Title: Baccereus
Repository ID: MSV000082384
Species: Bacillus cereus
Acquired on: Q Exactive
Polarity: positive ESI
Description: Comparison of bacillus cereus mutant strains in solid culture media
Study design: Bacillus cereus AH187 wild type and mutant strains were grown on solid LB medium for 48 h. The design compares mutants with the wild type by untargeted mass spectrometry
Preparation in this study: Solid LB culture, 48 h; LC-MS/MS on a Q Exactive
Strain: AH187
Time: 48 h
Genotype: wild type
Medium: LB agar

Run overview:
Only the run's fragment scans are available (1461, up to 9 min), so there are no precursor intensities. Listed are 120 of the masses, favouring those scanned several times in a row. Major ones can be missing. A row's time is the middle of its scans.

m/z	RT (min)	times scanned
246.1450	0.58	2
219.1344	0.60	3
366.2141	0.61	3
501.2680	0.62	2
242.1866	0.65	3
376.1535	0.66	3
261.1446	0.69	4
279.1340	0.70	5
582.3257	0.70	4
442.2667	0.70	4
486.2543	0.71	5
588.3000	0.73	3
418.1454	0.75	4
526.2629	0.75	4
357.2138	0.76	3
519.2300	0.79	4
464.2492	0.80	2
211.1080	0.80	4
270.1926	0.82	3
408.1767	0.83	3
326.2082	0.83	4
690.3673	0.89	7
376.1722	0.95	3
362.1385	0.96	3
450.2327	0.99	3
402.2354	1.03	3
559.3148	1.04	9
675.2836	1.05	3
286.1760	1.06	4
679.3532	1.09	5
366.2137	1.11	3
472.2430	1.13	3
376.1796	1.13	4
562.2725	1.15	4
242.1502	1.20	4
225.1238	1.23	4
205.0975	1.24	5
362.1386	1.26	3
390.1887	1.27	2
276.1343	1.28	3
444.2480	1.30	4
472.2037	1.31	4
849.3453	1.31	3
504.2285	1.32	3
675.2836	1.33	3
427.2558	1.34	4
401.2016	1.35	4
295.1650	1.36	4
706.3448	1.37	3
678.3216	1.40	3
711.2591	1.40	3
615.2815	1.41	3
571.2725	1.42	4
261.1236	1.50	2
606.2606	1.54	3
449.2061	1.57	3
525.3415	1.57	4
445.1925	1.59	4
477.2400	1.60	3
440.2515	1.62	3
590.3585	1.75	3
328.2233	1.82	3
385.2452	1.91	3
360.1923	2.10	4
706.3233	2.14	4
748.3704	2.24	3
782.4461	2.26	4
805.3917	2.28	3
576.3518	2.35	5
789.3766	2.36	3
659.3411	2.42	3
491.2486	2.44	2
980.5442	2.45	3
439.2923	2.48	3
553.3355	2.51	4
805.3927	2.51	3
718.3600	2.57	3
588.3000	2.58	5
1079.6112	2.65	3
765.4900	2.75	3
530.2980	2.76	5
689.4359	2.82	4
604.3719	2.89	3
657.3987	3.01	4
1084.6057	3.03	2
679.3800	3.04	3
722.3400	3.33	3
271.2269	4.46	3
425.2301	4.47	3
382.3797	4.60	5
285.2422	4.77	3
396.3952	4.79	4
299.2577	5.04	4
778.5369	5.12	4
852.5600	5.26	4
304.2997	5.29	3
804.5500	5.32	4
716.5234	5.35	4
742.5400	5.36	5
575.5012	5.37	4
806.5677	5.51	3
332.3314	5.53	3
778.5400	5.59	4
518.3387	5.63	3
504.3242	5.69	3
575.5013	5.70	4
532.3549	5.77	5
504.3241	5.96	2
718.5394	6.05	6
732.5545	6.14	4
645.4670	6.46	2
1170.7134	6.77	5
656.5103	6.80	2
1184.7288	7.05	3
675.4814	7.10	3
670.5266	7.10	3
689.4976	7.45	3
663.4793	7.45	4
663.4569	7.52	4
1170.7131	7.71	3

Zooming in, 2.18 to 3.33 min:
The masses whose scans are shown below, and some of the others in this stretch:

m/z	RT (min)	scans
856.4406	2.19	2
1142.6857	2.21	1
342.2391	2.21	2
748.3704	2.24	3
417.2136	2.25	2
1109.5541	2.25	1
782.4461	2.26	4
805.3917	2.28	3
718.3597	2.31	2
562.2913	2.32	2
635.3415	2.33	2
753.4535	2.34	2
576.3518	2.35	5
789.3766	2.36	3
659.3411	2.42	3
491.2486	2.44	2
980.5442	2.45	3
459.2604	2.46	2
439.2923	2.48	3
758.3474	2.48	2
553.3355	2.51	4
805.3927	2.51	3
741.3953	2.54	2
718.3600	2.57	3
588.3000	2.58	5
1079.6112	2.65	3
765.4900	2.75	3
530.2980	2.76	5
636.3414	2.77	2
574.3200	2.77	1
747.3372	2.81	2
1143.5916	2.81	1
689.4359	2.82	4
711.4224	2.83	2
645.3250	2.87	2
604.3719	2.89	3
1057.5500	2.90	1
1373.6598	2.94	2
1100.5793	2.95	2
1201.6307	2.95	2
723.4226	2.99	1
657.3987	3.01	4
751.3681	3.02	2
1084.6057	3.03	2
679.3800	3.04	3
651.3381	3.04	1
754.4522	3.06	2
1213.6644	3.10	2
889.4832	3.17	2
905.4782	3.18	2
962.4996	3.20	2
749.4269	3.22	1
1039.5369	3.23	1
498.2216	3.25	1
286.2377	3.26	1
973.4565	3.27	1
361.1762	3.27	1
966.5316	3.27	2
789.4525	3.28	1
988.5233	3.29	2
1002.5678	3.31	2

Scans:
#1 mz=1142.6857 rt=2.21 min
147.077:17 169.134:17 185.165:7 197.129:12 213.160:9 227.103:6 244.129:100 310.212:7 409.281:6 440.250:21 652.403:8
Small ions: 169.134 C9H17N2O+, 147.077 C5H11N2O3+.

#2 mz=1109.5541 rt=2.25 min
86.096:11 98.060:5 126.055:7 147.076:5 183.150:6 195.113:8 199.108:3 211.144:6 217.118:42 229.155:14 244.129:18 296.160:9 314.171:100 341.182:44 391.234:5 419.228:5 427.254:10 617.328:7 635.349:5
Small ions: 147.076 C5H11N2O3+, 126.055 C6H8NO2+, 86.096 C5H12N+.

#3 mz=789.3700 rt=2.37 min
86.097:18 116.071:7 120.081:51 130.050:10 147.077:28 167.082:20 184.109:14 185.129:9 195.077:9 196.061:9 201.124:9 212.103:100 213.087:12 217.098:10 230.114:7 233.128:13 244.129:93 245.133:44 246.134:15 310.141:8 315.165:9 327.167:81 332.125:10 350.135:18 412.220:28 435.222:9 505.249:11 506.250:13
Small ions: 167.082 C8H11N2O2+, 147.077 C5H11N2O3+, 130.050 C5H8NO3+, 120.081 C8H10N+, 116.071 C5H10NO2+, 86.097 C5H12N+. Commonly read as 120.081 (phenylalanine immonium), 86.097 (leucine or isoleucine immonium), though other structures fit.

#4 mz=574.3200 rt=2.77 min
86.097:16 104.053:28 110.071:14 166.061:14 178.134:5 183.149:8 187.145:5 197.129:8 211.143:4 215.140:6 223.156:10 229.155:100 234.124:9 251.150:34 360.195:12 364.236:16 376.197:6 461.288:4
Small ions: 110.071 C5H8N3+, 86.097 C5H12N+. Commonly read as 86.097 (leucine or isoleucine immonium), though other structures fit.

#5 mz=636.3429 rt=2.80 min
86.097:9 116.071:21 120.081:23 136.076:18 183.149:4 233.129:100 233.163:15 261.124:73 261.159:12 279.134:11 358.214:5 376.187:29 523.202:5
Ion C34H46N5O7+, likely [M+H]+ of C34H45N5O7; structure open. This scan alone may not settle the call.
Peak formulas, by exact mass: 86.097: C5H12N+ | 116.071: C5H10NO2+ | 120.081: C8H10N+ | 136.076: C8H10NO+ | 233.129: C13H17N2O2+ | 261.124: C14H17N2O3+ | 261.159: C15H21N2O2+ | 279.134: C14H19N2O4+ | 358.214: C20H28N3O3+ | 376.187: C19H26N3O5+

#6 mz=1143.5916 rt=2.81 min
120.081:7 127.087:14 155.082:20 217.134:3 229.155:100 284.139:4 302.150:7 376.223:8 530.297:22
Small ions: 155.082 C7H11N2O2+, 127.087 C6H11N2O+, 120.081 C8H10N+.

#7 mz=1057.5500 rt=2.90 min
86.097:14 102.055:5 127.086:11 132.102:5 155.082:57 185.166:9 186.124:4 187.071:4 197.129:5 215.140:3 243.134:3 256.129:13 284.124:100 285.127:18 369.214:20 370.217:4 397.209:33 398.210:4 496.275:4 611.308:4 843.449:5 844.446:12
Small ions: 155.082 C7H11N2O2+, 86.097 C5H12N+.

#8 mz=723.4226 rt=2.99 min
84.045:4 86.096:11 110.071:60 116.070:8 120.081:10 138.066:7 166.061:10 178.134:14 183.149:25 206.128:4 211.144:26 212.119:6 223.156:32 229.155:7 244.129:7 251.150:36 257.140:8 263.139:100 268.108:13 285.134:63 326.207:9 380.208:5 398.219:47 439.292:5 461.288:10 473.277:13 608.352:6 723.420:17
Ion C37H55N8O7+, likely [M+H]+ of C37H54N8O7; structure open.
Peak formulas, by exact mass: 86.096: C5H12N+ | 110.071: C5H8N3+ | 116.070: C5H10NO2+ | 120.081: C8H10N+ | 138.066: C6H8N3O+ | 166.061: C7H8N3O2+ | 178.134: C10H16N3+ | 183.149: C10H19N2O+ | 211.144: C11H19N2O2+ | 212.119: C13H14N3+ | 223.156: C11H19N4O+ | 229.155: C11H21N2O3+ | 244.129: C10H18N3O4+ | 251.150: C12H19N4O2+ | 257.140: C14H17N4O+ | 263.139: C14H19N2O3+ | 268.108: C15H14N3O2+ | 326.207: C16H28N3O4+ | 723.420: precursor

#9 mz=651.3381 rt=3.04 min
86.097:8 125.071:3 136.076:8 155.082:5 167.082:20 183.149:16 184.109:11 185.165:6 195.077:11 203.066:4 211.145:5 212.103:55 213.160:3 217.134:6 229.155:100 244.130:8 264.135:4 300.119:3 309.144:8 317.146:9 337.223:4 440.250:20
Ion C30H47N6O10+, likely [M+H]+ of C30H46N6O10; structure open.
Peak formulas, by exact mass: 86.097: C5H12N+ | 136.076: C8H10NO+ | 155.082: C7H11N2O2+ | 167.082: C8H11N2O2+ | 183.149: C10H19N2O+ | 184.109: C8H14N3O2+ | 185.165: C10H21N2O+ | 195.077: C9H11N2O3+ | 211.145: C11H19N2O2+ | 212.103: C9H14N3O3+ | 217.134: C13H17N2O+ | 229.155: C11H21N2O3+ | 244.130: C10H18N3O4+ | 309.144: C15H21N2O5+

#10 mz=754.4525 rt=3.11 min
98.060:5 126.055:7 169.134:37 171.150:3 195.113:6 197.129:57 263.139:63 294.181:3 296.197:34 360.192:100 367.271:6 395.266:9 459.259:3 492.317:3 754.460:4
Ion C39H60N7O8+, likely [M+H]+ of C39H59N7O8; structure open.
Peak formulas, by exact mass: 98.060: C5H8NO+ | 126.055: C6H8NO2+ | 169.134: C9H17N2O+ | 195.113: C10H15N2O2+ | 197.129: C10H17N2O2+ | 263.139: C14H19N2O3+ | 296.197: C15H26N3O3+ | 395.266: C20H35N4O4+
Structure candidates for C39H59N7O8 [M+H]+, most likely first: CC(C)C(N)C(=O)N1CCCC1C(=O)NC(C(=O)NC(C(=O)N1CCCC1C(=O)N1CCCC1C(=O)NC(Cc1ccccc1)C(=O)O)C(C)C)C(C)C (in silico) (0.12) | not listed (0.88)

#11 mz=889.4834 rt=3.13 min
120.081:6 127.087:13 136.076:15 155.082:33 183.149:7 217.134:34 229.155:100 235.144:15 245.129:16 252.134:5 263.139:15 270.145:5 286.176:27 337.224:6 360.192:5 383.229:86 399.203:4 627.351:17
[M+H]+ of C46H64N8O10; a weak lead is CCC(C)C(NC(=O)C1CCCN1C(=O)CNC(=O)C1CCCN1C(=O)C(Cc1ccccc1)NC(=O)C1CCCN1C(=O)C(Cc1ccc(O)cc1)NC(=O)C(N)C(C)C)C(=O)O or something close to it. Class: Carboxylic acids and derivatives.
Peak formulas, by exact mass: 120.081: C8H10N+ | 127.087: C6H11N2O+ | 136.076: C8H10NO+ | 155.082: C7H11N2O2+ | 183.149: C10H19N2O+ | 217.134: C13H17N2O+ | 229.155: C11H21N2O3+ | 235.144: C13H19N2O2+ | 245.129: C14H17N2O2+ | 252.134: C12H18N3O3+ | 263.139: C14H19N2O3+ | 270.145: C12H20N3O4+ | 286.176: C13H24N3O4+ | 337.224: C17H29N4O3+
Structure candidates for C46H64N8O10 [M+H]+, most likely first: CCC(C)C(NC(=O)C1CCCN1C(=O)CNC(=O)C1CCCN1C(=O)C(Cc1ccccc1)NC(=O)C1CCCN1C(=O)C(Cc1ccc(O)cc1)NC(=O)C(N)C(C)C)C(=O)O (0.37) | CCC(C)C(NC(=O)C1CCCN1C(=O)CNC(=O)C1CCCN1C(=O)C(Cc1ccccc1)NC(=O)C1CCCN1C(=O)C(NC(=O)C(N)Cc1ccc(O)cc1)C(C)C)C(=O)O (in silico) (0.03) | not listed (0.60)

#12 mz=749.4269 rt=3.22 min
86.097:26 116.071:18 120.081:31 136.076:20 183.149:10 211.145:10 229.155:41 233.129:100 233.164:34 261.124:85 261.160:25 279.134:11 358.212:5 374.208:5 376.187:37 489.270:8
Ion C40H57N6O8+, likely [M+H]+ of C40H56N6O8; structure open. Class: Polypeptides.
Peak formulas, by exact mass: 86.097: C5H12N+ | 116.071: C5H10NO2+ | 120.081: C8H10N+ | 136.076: C8H10NO+ | 183.149: C10H19N2O+ | 211.145: C11H19N2O2+ | 229.155: C11H21N2O3+ | 233.129: C13H17N2O2+ | 233.164: C14H21N2O+ | 261.124: C14H17N2O3+ | 261.160: C15H21N2O2+ | 279.134: C14H19N2O4+ | 358.212: C20H28N3O3+ | 374.208: C20H28N3O4+ | 376.187: C19H26N3O5+ | 489.270: C25H37N4O6+

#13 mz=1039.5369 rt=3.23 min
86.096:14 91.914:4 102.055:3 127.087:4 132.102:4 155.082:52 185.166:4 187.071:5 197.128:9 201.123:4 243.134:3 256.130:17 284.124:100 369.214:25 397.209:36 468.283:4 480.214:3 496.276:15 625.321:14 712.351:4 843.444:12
Small ions: 155.082 C7H11N2O2+, 86.096 C5H12N+.

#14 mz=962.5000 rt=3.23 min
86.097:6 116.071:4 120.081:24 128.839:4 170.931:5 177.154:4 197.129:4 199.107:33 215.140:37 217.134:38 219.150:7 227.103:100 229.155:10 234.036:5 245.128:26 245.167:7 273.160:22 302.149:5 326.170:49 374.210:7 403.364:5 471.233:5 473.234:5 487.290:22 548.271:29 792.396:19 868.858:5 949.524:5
Ion C48H68N9O12+, likely [M+H]+ of C48H67N9O12; structure open. Class: Carboxylic acids and derivatives.
Peak formulas, by exact mass: 86.097: C5H12N+ | 116.071: C5H10NO2+ | 120.081: C8H10N+ | 197.129: C10H17N2O2+ | 199.107: C9H15N2O3+ | 215.140: C10H19N2O3+ | 217.134: C13H17N2O+ | 219.150: C13H19N2O+ | 227.103: C10H15N2O4+ | 229.155: C11H21N2O3+ | 245.128: C14H17N2O2+ | 273.160: C16H21N2O2+ | 302.149: C16H20N3O3+ | 326.170: C15H24N3O5+ | 403.364: C21H47N4O3+
Structure candidates for C48H67N9O12 [M+H]+, most likely first: CC(NC(=O)C(N)C(C)C)C(=O)N1CCCC1C(=O)NC(Cc1ccccc1)C(=O)N1CCCC1C(=O)NC(CCC(=O)O)C(=O)NC(C(=O)NC(Cc1ccccc1)C(=O)NCC(=O)O)C(C)C (in silico) (0.11) | not listed (0.89)

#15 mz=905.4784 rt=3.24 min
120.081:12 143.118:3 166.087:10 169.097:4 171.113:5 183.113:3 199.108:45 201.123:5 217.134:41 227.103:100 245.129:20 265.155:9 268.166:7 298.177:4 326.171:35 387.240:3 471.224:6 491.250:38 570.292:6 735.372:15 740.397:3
[M+H]+ of C46H64N8O11; a weak lead is CC(NC(=O)C(N)C(C)C)C(=O)N1CCCC1C(=O)NC(Cc1ccccc1)C(=O)N1CCCC1C(=O)NC(CCC(=O)O)C(=O)NC(C(=O)NC(Cc1ccccc1)C(=O)O)C(C)C or something close to it. Class: Carboxylic acids and derivatives.
Peak formulas, by exact mass: 120.081: C8H10N+ | 166.087: C9H12NO2+ | 171.113: C8H15N2O2+ | 199.108: C9H15N2O3+ | 201.123: C9H17N2O3+ | 217.134: C13H17N2O+ | 227.103: C10H15N2O4+ | 245.129: C14H17N2O2+ | 265.155: C14H21N2O3+ | 268.166: C13H22N3O3+ | 326.171: C15H24N3O5+
Structure candidates for C46H64N8O11 [M+H]+, most likely first: CC(NC(=O)C(N)C(C)C)C(=O)N1CCCC1C(=O)NC(Cc1ccccc1)C(=O)N1CCCC1C(=O)NC(CCC(=O)O)C(=O)NC(C(=O)NC(Cc1ccccc1)C(=O)O)C(C)C (0.24) | not listed (0.76)

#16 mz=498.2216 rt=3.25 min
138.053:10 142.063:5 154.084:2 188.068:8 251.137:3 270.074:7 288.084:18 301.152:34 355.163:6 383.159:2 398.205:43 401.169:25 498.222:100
Ion C24H33N3NaO7+, likely [M+Na]+ of C24H33N3O7; structure open. Class: Carboxylic acids and derivatives.
Peak formulas, by exact mass: 138.053: C5H9NNaO2+ | 142.063: C8H9NNa+ | 154.084: C6H13NNaO2+ | 188.068: C9H11NNaO2+ | 251.137: C11H20N2NaO3+ | 270.074: C13H13NNaO4+ | 288.084: C13H15NNaO5+ | 301.152: C15H22N2NaO3+ | 355.163: C18H24N2NaO4+ | 398.205: C20H29N3NaO4+ | 401.169: C19H26N2NaO6+ loss of C5H7NO | 498.222: precursor
Structure candidates for C24H33N3O7 [M+Na]+, most likely first: CCC(C)C(NC(=O)C(Cc1ccccc1)NC(=O)CCC(=O)O)C(=O)N1CCCC1C(=O)O (in silico) (0.09) | CC(C)CC(NC(=O)C(Cc1ccccc1)NC(=O)CCC(=O)O)C(=O)N1CCCC1C(=O)O (in silico) (0.08) | not listed (0.83)

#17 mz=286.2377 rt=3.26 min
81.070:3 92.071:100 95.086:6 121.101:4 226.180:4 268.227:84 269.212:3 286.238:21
Ion C16H32NO3+, likely [M+H]+ of C16H31NO3; structure open.
Peak formulas, by exact mass: 92.071: C3H10NO2+ | 95.086: C7H11+ | 226.180: C13H24NO2+ loss of C3H8O | 268.227: C16H30NO2+ loss of H2O | 286.238: precursor

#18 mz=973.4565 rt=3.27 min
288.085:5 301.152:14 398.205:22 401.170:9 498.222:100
Comes out with scan 16, and together they fit one molecule, C24H33N3O7, as [M+Na]+ there and [2M+Na]+ here. That would make the ion C48H66N6NaO14+.

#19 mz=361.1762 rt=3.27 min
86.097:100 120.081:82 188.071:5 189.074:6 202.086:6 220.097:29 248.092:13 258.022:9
The ion is C19H25N2O5+. Class: Carboxylic acids and derivatives.
Peak formulas, by exact mass: 86.097: C5H12N+ | 120.081: C8H10N+ | 188.071: C11H10NO2+ | 202.086: C12H12NO2+ | 220.097: C12H14NO3+ | 248.092: C13H14NO4+

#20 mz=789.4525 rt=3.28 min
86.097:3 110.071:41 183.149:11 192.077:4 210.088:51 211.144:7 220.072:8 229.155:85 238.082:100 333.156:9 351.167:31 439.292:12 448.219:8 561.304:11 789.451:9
Ion C38H61N8O10+, likely [M+H]+ of C38H60N8O10; structure open.
Peak formulas, by exact mass: 110.071: C5H8N3+ | 183.149: C10H19N2O+ | 192.077: C9H10N3O2+ | 210.088: C9H12N3O3+ | 211.144: C11H19N2O2+ | 220.072: C10H10N3O3+ | 229.155: C11H21N2O3+ | 238.082: C10H12N3O4+ | 789.451: precursor

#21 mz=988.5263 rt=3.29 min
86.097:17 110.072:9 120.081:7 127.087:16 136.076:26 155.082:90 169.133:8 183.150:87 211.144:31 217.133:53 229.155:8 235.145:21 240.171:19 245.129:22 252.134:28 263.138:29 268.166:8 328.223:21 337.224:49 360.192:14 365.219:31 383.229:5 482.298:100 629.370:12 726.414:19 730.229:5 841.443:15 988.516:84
Small ions: 155.082 C7H11N2O2+, 136.076 C8H10NO+, 127.087 C6H11N2O+, 120.081 C8H10N+, 110.072 C5H8N3+, 86.097 C5H12N+. Commonly read as 136.076 (tyrosine immonium), 86.097 (leucine or isoleucine immonium), though other structures fit.

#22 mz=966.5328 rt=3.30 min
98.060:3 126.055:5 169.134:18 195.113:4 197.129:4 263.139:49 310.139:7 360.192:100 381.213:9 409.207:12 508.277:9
Ion C48H72N9O12+, likely [M+H]+ of C48H71N9O12; structure open.
Peak formulas, by exact mass: 126.055: C6H8NO2+ | 169.134: C9H17N2O+ | 195.113: C10H15N2O2+ | 197.129: C10H17N2O2+ | 263.139: C14H19N2O3+ | 310.139: C14H20N3O5+

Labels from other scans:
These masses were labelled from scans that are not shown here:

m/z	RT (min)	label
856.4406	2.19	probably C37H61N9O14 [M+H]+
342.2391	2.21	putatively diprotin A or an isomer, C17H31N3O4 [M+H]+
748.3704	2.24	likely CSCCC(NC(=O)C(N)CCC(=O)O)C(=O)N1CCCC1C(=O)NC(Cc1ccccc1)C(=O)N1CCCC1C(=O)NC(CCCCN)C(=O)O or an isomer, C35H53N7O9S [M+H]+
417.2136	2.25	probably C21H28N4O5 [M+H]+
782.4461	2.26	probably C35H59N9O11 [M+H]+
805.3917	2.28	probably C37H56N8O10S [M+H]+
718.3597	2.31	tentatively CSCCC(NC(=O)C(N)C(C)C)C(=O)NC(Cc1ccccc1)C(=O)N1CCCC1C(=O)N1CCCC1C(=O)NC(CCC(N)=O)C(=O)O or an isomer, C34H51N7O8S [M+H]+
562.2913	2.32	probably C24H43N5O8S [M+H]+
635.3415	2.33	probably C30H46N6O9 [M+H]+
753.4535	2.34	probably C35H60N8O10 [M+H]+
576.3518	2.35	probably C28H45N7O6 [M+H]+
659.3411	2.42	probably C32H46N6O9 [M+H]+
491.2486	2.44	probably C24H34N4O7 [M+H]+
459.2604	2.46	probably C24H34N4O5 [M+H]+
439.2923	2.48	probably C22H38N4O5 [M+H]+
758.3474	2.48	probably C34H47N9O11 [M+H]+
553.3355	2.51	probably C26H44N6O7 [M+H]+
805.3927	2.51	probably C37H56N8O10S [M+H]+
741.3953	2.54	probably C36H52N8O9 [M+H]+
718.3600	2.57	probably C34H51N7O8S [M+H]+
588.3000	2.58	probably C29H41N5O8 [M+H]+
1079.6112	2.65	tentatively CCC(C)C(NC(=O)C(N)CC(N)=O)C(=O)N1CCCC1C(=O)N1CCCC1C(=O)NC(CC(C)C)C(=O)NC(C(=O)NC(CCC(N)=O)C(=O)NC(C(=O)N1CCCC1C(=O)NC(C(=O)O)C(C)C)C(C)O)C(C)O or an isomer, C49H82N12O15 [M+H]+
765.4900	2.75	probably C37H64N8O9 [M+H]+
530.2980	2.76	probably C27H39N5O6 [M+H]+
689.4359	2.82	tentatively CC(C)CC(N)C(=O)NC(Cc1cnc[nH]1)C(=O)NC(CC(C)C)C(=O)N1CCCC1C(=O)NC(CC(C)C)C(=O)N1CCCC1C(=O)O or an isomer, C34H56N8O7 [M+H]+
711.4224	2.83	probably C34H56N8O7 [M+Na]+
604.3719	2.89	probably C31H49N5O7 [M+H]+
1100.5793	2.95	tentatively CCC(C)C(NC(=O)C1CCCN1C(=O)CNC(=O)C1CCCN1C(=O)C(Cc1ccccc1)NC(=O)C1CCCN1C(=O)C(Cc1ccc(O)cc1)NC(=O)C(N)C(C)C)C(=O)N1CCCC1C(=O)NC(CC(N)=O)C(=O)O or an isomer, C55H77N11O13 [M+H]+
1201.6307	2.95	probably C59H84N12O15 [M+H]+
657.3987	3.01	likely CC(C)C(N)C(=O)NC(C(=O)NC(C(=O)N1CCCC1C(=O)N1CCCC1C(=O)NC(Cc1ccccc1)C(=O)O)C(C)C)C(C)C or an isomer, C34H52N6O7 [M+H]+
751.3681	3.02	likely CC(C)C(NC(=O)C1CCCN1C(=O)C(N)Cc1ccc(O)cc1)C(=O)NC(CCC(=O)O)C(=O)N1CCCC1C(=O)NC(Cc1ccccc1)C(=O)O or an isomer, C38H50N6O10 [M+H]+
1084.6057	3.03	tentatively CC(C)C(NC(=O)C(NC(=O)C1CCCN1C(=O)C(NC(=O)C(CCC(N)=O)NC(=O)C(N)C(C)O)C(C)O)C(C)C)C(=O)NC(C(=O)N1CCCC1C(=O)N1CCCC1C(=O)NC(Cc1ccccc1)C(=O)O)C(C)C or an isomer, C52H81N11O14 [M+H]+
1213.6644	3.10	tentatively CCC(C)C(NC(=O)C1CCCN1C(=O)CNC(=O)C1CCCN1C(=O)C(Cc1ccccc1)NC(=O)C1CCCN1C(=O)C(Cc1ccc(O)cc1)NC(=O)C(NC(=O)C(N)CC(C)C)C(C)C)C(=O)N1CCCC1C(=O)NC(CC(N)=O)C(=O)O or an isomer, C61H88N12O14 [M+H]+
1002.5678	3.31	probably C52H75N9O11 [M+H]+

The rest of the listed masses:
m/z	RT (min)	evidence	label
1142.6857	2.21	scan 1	not assigned
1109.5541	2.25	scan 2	not assigned
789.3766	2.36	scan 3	not assigned
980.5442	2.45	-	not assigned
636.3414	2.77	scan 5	probably C34H45N5O7 [M+H]+
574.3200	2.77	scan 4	not assigned
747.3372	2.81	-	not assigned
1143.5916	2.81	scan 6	not assigned
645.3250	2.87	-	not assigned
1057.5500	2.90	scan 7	not assigned
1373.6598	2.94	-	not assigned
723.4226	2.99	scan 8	probably C37H54N8O7 [M+H]+
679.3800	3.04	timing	probably [M+Na]+ of the molecule that gives 657.3987 (C34H52N6O7)
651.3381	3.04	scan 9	probably C30H46N6O10 [M+H]+
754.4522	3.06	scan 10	probably C39H59N7O8 [M+H]+
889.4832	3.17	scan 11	tentatively CCC(C)C(NC(=O)C1CCCN1C(=O)CNC(=O)C1CCCN1C(=O)C(Cc1ccccc1)NC(=O)C1CCCN1C(=O)C(Cc1ccc(O)cc1)NC(=O)C(N)C(C)C)C(=O)O or an isomer, C46H64N8O10 [M+H]+
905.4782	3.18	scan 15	tentatively CC(NC(=O)C(N)C(C)C)C(=O)N1CCCC1C(=O)NC(Cc1ccccc1)C(=O)N1CCCC1C(=O)NC(CCC(=O)O)C(=O)NC(C(=O)NC(Cc1ccccc1)C(=O)O)C(C)C or an isomer, C46H64N8O11 [M+H]+
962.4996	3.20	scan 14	probably C48H67N9O12 [M+H]+
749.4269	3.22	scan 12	probably C40H56N6O8 [M+H]+
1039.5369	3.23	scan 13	not assigned
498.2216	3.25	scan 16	probably C24H33N3O7 [M+Na]+
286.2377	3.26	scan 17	probably C16H31NO3 [M+H]+
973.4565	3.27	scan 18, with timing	probably [2M+Na]+ of the molecule that gives 498.2216 (C24H33N3O7)
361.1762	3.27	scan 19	C19H25N2O5+
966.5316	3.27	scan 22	probably C48H71N9O12 [M+H]+
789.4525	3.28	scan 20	probably C38H60N8O10 [M+H]+
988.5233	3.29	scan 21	not assigned

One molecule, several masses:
- At 3.01 min, 2 masses probably come from one molecule, likely CC(C)C(N)C(=O)NC(C(=O)NC(C(=O)N1CCCC1C(=O)N1CCCC1C(=O)NC(Cc1ccccc1)C(=O)O)C(C)C)C(C)C or an isomer (C34H52N6O7): 657.3987 [M+H]+ and 679.3800 [M+Na]+.
- At 3.25 min, 2 masses probably come from one molecule, C24H33N3O7: 498.2216 [M+Na]+ and 973.4565 [2M+Na]+.